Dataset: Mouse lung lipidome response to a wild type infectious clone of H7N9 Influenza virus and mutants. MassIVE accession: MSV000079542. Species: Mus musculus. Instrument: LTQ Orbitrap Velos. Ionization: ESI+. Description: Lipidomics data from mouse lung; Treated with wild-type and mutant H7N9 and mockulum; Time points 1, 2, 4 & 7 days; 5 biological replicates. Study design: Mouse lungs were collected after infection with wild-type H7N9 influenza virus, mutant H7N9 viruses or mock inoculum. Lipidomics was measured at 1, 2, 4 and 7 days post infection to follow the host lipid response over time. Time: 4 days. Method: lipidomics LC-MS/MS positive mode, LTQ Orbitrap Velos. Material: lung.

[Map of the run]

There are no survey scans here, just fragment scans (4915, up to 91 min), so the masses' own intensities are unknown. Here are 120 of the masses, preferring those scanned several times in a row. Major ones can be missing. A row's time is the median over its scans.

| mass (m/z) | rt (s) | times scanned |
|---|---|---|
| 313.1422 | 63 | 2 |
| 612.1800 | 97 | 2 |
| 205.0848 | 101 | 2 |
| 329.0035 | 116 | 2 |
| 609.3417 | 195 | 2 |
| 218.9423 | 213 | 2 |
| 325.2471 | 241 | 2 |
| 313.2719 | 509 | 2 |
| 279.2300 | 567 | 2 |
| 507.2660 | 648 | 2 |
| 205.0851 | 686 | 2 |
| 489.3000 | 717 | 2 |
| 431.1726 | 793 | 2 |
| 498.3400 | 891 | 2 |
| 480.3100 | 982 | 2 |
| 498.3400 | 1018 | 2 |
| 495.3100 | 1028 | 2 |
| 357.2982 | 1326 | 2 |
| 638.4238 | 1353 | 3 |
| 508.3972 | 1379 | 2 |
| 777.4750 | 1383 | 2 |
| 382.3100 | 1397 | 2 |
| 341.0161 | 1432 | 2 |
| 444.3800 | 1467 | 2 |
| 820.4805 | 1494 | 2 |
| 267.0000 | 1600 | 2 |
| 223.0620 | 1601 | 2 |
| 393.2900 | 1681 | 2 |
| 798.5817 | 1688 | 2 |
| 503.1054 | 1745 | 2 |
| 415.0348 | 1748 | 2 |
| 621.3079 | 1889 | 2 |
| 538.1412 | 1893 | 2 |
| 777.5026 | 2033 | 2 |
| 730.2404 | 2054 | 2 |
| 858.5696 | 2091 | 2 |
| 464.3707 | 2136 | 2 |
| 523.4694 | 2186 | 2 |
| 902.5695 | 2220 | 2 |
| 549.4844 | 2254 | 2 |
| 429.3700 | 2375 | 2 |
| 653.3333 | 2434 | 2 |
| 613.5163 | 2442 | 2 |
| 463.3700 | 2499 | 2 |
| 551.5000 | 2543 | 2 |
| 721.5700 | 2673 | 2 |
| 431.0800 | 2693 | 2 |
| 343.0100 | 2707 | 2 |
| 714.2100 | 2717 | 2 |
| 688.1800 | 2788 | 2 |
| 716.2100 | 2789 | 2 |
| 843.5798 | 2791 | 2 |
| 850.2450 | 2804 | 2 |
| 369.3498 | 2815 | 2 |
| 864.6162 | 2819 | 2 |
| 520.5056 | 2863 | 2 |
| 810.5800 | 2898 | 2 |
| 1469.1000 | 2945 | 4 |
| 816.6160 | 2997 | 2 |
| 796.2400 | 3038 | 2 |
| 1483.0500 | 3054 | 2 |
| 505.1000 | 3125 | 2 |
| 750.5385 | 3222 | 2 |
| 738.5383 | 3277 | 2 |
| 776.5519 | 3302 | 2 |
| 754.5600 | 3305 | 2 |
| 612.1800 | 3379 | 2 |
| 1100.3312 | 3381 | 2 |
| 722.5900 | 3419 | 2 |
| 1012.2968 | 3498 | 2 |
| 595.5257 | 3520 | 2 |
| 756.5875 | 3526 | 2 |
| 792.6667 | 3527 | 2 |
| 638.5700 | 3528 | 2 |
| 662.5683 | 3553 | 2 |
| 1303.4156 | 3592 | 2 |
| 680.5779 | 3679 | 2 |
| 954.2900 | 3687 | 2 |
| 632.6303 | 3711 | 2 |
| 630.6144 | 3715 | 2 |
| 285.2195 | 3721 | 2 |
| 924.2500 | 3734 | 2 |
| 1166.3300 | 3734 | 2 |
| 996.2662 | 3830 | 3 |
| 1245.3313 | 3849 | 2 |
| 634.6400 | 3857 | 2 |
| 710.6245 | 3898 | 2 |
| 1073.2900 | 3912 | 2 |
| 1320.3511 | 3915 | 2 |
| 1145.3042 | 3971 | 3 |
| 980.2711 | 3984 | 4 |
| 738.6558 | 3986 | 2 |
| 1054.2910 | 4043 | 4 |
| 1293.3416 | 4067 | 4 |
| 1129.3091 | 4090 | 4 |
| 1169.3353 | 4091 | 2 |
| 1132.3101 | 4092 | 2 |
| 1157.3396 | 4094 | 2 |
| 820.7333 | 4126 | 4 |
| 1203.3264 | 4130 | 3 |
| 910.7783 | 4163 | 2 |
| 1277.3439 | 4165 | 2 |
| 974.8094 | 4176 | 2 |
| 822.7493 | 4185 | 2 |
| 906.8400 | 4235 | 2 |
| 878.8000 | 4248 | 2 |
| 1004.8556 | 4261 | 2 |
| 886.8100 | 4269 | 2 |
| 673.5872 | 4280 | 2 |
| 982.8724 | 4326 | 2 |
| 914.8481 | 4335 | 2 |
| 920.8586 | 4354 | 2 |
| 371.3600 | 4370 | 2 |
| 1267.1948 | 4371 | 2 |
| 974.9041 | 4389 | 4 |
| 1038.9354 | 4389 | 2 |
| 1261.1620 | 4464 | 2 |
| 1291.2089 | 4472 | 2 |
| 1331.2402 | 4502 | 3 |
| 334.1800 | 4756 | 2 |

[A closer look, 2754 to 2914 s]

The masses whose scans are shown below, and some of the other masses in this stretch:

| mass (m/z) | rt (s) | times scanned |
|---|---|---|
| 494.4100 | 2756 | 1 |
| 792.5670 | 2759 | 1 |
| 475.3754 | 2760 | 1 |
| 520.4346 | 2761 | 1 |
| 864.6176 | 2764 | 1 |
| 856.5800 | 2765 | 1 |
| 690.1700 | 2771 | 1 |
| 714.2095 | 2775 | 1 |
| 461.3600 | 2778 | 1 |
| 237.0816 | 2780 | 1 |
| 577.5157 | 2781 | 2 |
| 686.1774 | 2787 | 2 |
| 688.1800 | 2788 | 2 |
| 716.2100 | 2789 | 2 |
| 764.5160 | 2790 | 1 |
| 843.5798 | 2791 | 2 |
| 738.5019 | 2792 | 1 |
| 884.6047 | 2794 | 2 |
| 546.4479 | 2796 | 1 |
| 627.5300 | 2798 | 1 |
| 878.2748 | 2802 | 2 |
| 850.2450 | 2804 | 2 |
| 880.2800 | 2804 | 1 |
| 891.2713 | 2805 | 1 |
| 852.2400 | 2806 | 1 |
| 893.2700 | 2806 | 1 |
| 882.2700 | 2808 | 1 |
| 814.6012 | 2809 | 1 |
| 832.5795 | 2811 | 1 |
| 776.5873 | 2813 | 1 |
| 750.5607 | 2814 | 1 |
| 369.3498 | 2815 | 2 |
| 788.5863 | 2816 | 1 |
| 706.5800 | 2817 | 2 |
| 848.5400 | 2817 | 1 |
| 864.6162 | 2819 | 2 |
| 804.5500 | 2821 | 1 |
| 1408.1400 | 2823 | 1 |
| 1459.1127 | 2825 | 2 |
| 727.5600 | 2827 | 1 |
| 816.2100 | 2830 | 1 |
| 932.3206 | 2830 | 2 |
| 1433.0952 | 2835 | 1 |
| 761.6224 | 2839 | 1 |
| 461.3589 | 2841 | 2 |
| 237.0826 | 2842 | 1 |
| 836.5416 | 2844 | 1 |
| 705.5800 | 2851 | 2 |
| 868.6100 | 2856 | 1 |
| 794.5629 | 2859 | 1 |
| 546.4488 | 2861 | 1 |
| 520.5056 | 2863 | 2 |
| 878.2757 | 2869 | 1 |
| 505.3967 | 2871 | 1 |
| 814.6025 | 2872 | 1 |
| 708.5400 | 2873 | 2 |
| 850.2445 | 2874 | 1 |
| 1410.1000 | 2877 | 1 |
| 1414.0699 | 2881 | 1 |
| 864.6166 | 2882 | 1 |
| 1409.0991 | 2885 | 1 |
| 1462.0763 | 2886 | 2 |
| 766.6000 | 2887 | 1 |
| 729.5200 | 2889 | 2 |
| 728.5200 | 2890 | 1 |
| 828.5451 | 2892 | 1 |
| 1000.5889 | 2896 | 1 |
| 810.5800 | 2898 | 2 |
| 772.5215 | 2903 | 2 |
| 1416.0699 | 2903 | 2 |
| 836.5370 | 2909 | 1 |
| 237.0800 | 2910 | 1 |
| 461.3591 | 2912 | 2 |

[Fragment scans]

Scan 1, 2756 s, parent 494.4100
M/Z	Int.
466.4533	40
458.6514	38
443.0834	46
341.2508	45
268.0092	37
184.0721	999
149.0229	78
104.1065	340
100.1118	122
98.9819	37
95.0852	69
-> By mass alone: 104.1065 C5H14NO+, 100.1118 C6H14N+, 95.0852 C7H11+. Commonly read as 104.1065 (choline), though other structures fit.

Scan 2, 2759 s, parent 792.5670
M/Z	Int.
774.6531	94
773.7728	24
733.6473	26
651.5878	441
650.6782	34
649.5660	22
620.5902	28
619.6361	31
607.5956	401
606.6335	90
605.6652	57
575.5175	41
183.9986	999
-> Ion formula probably C42H83NO10P+. A better scan would help confirm this. (p = 0.66).
Peak formulas, by exact mass: 651.5878: C41H79O5+; 575.5175: C41H67O+; 183.9986: C7H4O6+•

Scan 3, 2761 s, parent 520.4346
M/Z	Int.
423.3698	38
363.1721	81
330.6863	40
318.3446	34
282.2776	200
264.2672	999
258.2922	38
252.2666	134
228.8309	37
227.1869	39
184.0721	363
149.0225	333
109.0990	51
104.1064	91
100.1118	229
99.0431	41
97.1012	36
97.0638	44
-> By mass alone: 104.1064 C5H14NO+, 100.1118 C6H14N+. Ranked ion formulas (unconfirmed): C29H62NO4S+, score 0.09.

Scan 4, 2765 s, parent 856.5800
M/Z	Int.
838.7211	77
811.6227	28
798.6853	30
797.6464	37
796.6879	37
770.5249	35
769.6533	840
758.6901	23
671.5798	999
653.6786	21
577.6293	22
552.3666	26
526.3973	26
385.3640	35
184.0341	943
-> Ion formula probably C50H83NO8P+.

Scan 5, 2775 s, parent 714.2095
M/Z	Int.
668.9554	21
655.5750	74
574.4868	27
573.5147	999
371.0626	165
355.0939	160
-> Likely siloxane background ion. A better scan would help confirm this. (p = 0.93)

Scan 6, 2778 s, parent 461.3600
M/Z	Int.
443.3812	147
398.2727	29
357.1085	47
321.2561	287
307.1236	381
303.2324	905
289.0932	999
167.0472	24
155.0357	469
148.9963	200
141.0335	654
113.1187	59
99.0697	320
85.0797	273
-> Ion formula probably C29H49O4+. Another ion of the same compound would help confirm this. Much of the strong signal is not assigned to this ion.

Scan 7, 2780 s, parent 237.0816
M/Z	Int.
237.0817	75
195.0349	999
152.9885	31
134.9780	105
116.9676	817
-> Likely inorganic or metal-containing ion. (p = 0.93)

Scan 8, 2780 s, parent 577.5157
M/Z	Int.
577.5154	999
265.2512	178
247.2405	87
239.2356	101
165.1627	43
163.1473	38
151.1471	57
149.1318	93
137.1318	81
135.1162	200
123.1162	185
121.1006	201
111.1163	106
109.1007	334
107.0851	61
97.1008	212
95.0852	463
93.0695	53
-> Ion formula C37H69O4+; adduct and structure open. (p = 1.00). Likely class: Glycerolipids.
Peak formulas, by exact mass: 577.5154: C37H69O4+ (precursor); 265.2512: C18H33O+; 247.2405: C18H31+; 239.2356: C16H31O+; 165.1627: C12H21+; 163.1473: C12H19+; 151.1471: C11H19+; 149.1318: C11H17+; 137.1318: C10H17+; 135.1162: C10H15+; 123.1162: C9H15+; 121.1006: C9H13+; 111.1163: C8H15+; 109.1007: C8H13+; 107.0851: C8H11+; 97.1008: C7H13+; 95.0852: C7H11+; 93.0695: C7H9+

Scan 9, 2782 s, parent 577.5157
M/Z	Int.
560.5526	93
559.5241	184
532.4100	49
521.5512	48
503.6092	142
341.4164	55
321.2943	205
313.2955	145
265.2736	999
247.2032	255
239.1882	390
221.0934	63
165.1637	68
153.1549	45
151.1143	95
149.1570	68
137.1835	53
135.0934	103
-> Ion formula C37H69O4+; adduct and structure open. A better scan would help confirm this.

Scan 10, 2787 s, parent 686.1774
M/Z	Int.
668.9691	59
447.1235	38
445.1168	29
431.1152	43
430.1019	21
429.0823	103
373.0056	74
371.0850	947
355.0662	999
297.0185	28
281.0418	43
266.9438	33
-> Likely siloxane background ion. (p = 0.95)

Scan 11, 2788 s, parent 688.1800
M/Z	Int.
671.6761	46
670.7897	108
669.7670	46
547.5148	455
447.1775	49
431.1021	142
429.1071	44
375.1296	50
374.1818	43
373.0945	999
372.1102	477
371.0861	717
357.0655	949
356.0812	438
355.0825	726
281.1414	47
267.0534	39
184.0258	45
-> Likely siloxane background ion. A better scan would help confirm this. (p = 0.93)

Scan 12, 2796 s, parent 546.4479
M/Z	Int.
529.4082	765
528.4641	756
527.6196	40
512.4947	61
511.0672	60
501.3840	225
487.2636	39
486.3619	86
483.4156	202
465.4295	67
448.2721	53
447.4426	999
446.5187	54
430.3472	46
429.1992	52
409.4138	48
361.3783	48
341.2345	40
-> Ion formula probably C34H60NO4+.

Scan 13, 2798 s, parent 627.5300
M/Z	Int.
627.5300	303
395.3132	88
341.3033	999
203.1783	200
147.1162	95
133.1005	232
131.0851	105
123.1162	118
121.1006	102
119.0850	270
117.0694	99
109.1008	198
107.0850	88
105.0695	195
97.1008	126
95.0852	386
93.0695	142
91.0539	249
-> Ion formula probably C41H71O4+.
Peak formulas, by exact mass: 627.5300: C41H71O4+ (precursor); 395.3132: C24H43O4+; 341.3033: C21H41O3+; 203.1783: C15H23+; 147.1162: C11H15+; 133.1005: C10H13+; 131.0851: C10H11+; 123.1162: C9H15+; 121.1006: C9H13+; 119.0850: C9H11+; 117.0694: C9H9+; 109.1008: C8H13+; 107.0850: C8H11+; 105.0695: C8H9+; 97.1008: C7H13+; 95.0852: C7H11+; 93.0695: C7H9+; 91.0539: C7H7+

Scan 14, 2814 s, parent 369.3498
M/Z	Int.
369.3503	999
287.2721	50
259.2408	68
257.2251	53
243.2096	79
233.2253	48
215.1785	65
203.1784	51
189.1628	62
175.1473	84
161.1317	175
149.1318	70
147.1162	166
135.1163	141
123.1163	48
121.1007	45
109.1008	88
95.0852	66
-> Ion formula C27H45+; adduct and structure open. (p = 1.00). Likely class: Steroids and steroid derivatives.
Peak formulas, by exact mass: 369.3503: C27H45+ (precursor); 287.2721: C21H35+; 259.2408: C19H31+; 257.2251: C19H29+; 243.2096: C18H27+; 233.2253: C17H29+; 215.1785: C16H23+; 203.1784: C15H23+; 189.1628: C14H21+; 175.1473: C13H19+; 161.1317: C12H17+; 149.1318: C11H17+; 147.1162: C11H15+; 135.1163: C10H15+; 123.1163: C9H15+; 121.1007: C9H13+; 109.1008: C8H13+; 95.0852: C7H11+

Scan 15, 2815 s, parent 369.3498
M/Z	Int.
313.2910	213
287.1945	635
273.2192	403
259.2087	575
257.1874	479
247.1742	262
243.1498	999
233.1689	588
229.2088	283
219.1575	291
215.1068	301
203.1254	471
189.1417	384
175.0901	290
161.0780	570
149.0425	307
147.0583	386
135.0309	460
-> Ion formula C27H45+; adduct and structure open. A better scan would help confirm this. Much of the strong signal is not assigned to this ion.

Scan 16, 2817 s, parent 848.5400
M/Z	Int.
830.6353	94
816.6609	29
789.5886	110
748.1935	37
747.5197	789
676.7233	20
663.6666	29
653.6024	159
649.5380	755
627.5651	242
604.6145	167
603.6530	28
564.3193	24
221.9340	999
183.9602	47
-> Ion formula probably C45H80NNaO10P+. Another ion of the same compound would help confirm this.

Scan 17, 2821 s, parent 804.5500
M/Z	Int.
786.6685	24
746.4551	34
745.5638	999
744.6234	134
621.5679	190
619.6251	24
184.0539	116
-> Ion formula probably C46H79NO8P+. A better scan would help confirm this.

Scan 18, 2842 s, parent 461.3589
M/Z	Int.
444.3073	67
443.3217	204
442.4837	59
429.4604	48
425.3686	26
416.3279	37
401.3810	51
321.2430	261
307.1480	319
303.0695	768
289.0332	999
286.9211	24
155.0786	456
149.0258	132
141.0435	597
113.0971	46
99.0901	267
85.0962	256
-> Ion formula probably C29H49O4+. A better scan would help confirm this. Much of the strong signal is not assigned to this ion.

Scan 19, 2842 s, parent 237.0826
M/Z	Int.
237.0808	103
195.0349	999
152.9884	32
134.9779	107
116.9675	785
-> Likely inorganic or metal-containing ion. (p = 0.93)

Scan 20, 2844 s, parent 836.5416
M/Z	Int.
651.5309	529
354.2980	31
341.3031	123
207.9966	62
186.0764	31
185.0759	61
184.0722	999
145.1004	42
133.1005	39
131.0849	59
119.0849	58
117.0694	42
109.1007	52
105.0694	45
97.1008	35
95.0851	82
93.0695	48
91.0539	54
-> [M+H]+ of PS 40:6, C46H78NO10P (rule-based lipid annotation).
Peak formulas, by exact mass: 341.3031: C21H41O3+; 145.1004: C11H13+; 131.0849: C10H11+; 119.0849: C9H11+; 117.0694: C9H9+; 109.1007: C8H13+; 105.0694: C8H9+; 95.0851: C7H11+; 93.0695: C7H9+; 91.0539: C7H7+

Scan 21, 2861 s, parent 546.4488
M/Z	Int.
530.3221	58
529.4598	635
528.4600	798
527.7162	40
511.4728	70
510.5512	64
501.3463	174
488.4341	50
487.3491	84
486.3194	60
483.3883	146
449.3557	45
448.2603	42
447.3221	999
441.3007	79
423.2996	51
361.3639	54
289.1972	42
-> Ion formula probably C34H60NO4+. A better scan would help confirm this. Much of the strong signal is not assigned to this ion.

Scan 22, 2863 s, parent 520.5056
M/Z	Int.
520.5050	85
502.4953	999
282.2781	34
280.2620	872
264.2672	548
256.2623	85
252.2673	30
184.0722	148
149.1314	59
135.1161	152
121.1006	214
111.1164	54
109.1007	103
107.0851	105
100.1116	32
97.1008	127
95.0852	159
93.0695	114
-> ceramide; Cer 18:1;O2/16:0; C34H67NO3; [M+H-H2O]+.
Peak formulas, by exact mass: 520.5050: C34H66NO2+ (precursor); 502.4953: C34H64NO+; 280.2620: C18H34NO+; 264.2672: C18H34N+; 256.2623: C16H34NO+; 149.1314: C11H17+; 135.1161: C10H15+; 121.1006: C9H13+; 111.1164: C8H15+; 109.1007: C8H13+; 107.0851: C8H11+; 97.1008: C7H13+; 95.0852: C7H11+; 93.0695: C7H9+

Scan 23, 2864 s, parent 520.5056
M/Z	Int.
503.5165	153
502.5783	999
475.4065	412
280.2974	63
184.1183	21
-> Ion formula C34H66NO2+; adduct and structure open. A better scan would help confirm this. Much of the strong signal is not assigned to this ion.

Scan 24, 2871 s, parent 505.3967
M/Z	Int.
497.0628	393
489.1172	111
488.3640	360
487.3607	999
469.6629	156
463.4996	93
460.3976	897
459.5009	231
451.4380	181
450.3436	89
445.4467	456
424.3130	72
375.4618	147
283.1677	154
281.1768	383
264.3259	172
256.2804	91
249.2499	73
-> Ion formula probably C30H53N2O4+. A better scan would help confirm this. Much of the strong signal is not assigned to this ion.

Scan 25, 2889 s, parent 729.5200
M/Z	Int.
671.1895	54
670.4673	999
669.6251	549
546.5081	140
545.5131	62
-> Ion formula probably C38H76NNaO8P+. The selected precursor is its M+1 isotope peak.

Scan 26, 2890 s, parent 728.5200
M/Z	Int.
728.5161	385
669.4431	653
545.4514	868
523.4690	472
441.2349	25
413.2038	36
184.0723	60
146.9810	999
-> Likely formula C38H76NO8P ([M+Na]+, ion C38H76NNaO8P+). (p = 0.90). Likely class: Glycerophospholipids.
Peak formulas, by exact mass: 728.5161: C38H76NNaO8P+ (precursor); 669.4431: C35H67NaO8P+; 146.9810: C2H5NaO4P+

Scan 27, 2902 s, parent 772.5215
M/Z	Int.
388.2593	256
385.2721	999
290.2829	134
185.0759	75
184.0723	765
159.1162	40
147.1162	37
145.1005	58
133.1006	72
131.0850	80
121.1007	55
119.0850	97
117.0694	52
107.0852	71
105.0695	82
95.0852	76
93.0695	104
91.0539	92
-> Ion formula C45H75NO7P+; adduct and structure open. (p = 0.99). Likely class: Glycerophospholipids.
Peak formulas, by exact mass: 388.2593: C20H39NO4P+; 385.2721: C25H37O3+; 290.2829: C20H36N+; 184.0723: C5H15NO4P+; 159.1162: C12H15+; 145.1005: C11H13+; 133.1006: C10H13+; 131.0850: C10H11+; 121.1007: C9H13+; 119.0850: C9H11+; 117.0694: C9H9+; 107.0852: C8H11+; 105.0695: C8H9+; 95.0852: C7H11+; 93.0695: C7H9+; 91.0539: C7H7+

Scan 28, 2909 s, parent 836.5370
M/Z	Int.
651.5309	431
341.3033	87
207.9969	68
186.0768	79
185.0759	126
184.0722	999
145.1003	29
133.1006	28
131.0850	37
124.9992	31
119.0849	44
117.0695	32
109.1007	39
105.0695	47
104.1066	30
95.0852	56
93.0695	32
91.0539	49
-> Lipid: PS 40:6 (C46H78NO10P, [M+H]+).
Peak formulas, by exact mass: 341.3033: C21H41O3+; 119.0849: C9H11+; 105.0695: C8H9+; 95.0852: C7H11+; 91.0539: C7H7+

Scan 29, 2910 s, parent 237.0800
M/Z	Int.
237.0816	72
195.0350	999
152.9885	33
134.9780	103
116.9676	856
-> Likely inorganic or metal-containing ion. (p = 0.93)

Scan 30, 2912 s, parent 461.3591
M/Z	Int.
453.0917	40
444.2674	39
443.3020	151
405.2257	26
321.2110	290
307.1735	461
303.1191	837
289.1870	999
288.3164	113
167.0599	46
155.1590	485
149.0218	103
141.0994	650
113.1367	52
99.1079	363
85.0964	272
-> Ion formula probably C29H49O4+. A better scan would help confirm this. Much of the strong signal is not assigned to this ion.

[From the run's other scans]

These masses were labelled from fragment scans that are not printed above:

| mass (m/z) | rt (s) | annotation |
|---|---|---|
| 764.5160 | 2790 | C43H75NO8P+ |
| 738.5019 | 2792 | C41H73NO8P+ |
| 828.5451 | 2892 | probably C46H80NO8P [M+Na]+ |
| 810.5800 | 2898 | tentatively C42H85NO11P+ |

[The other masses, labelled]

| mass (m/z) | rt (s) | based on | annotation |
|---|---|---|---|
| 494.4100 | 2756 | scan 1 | no label |
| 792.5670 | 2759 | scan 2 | tentatively C42H83NO10P+ |
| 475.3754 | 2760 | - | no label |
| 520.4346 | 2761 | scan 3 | no label |
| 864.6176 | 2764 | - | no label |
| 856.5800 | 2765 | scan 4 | tentatively C50H83NO8P+ |
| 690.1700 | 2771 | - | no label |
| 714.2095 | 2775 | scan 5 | probably a siloxane background ion |
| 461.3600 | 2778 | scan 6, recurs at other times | tentatively C29H49O4+ (the spectrum may be mixed) (perhaps background, or a peak's tail) |
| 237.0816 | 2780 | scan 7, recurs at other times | probably an inorganic or metal-containing ion (perhaps background, or a peak's tail) |
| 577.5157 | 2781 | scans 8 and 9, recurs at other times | C37H69O4+ (perhaps background, or a peak's tail) |
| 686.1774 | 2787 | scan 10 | probably a siloxane background ion |
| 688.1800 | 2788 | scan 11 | probably a siloxane background ion |
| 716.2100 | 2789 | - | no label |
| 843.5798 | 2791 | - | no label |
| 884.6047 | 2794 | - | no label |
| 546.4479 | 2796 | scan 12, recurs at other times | tentatively C34H60NO4+ (perhaps background, or a peak's tail) |
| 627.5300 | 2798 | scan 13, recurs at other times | tentatively C41H71O4+ (perhaps background, or a peak's tail) |
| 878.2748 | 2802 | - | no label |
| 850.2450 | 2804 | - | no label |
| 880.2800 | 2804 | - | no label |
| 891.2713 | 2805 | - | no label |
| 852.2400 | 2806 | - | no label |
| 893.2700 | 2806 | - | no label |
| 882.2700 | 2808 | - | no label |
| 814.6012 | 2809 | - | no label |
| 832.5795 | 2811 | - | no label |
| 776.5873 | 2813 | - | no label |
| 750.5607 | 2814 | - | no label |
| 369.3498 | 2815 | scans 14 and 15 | C27H45+ |
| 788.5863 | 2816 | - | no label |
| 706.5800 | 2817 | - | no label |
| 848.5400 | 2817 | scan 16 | tentatively C45H80NNaO10P+ |
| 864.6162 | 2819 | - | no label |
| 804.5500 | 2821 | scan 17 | tentatively C46H79NO8P+ |
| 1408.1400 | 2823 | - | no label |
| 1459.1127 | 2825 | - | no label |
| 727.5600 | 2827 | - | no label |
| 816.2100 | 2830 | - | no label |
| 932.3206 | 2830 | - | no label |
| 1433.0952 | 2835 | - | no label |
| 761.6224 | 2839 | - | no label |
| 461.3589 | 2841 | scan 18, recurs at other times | tentatively C29H49O4+ (the spectrum may be mixed) (perhaps background, or a peak's tail) |
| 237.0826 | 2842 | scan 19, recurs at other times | probably an inorganic or metal-containing ion (perhaps background, or a peak's tail) |
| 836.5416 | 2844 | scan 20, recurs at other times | PS 40:6, C46H78NO10P [M+H]+ (perhaps background, or a peak's tail) |
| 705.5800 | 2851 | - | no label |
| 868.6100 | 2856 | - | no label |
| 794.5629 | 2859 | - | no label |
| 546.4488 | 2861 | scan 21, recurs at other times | tentatively C34H60NO4+ (the spectrum may be mixed) (perhaps background, or a peak's tail) |
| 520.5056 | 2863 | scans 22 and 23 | Cer 18:1;O2/16:0, C34H67NO3 [M+H-H2O]+ |
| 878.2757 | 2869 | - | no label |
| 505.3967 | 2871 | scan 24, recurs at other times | tentatively C30H53N2O4+ (the spectrum may be mixed) (perhaps background, or a peak's tail) |
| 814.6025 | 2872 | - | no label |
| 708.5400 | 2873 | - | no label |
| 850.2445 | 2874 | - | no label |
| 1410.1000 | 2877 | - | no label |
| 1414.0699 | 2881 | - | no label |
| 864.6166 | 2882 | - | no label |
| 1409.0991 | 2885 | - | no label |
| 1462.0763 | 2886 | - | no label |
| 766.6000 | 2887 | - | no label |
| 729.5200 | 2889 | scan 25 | perhaps an isotope peak of C38H76NNaO8P+ |
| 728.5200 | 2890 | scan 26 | probably C38H76NO8P [M+Na]+ |
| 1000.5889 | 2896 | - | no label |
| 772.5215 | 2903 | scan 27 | C45H75NO7P+ |
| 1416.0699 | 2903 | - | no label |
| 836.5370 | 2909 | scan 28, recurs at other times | PS 40:6, C46H78NO10P [M+H]+ (perhaps background, or a peak's tail) |
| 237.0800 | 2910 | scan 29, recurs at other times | probably an inorganic or metal-containing ion (perhaps background, or a peak's tail) |
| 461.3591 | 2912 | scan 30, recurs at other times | tentatively C29H49O4+ (the spectrum may be mixed) (perhaps background, or a peak's tail) |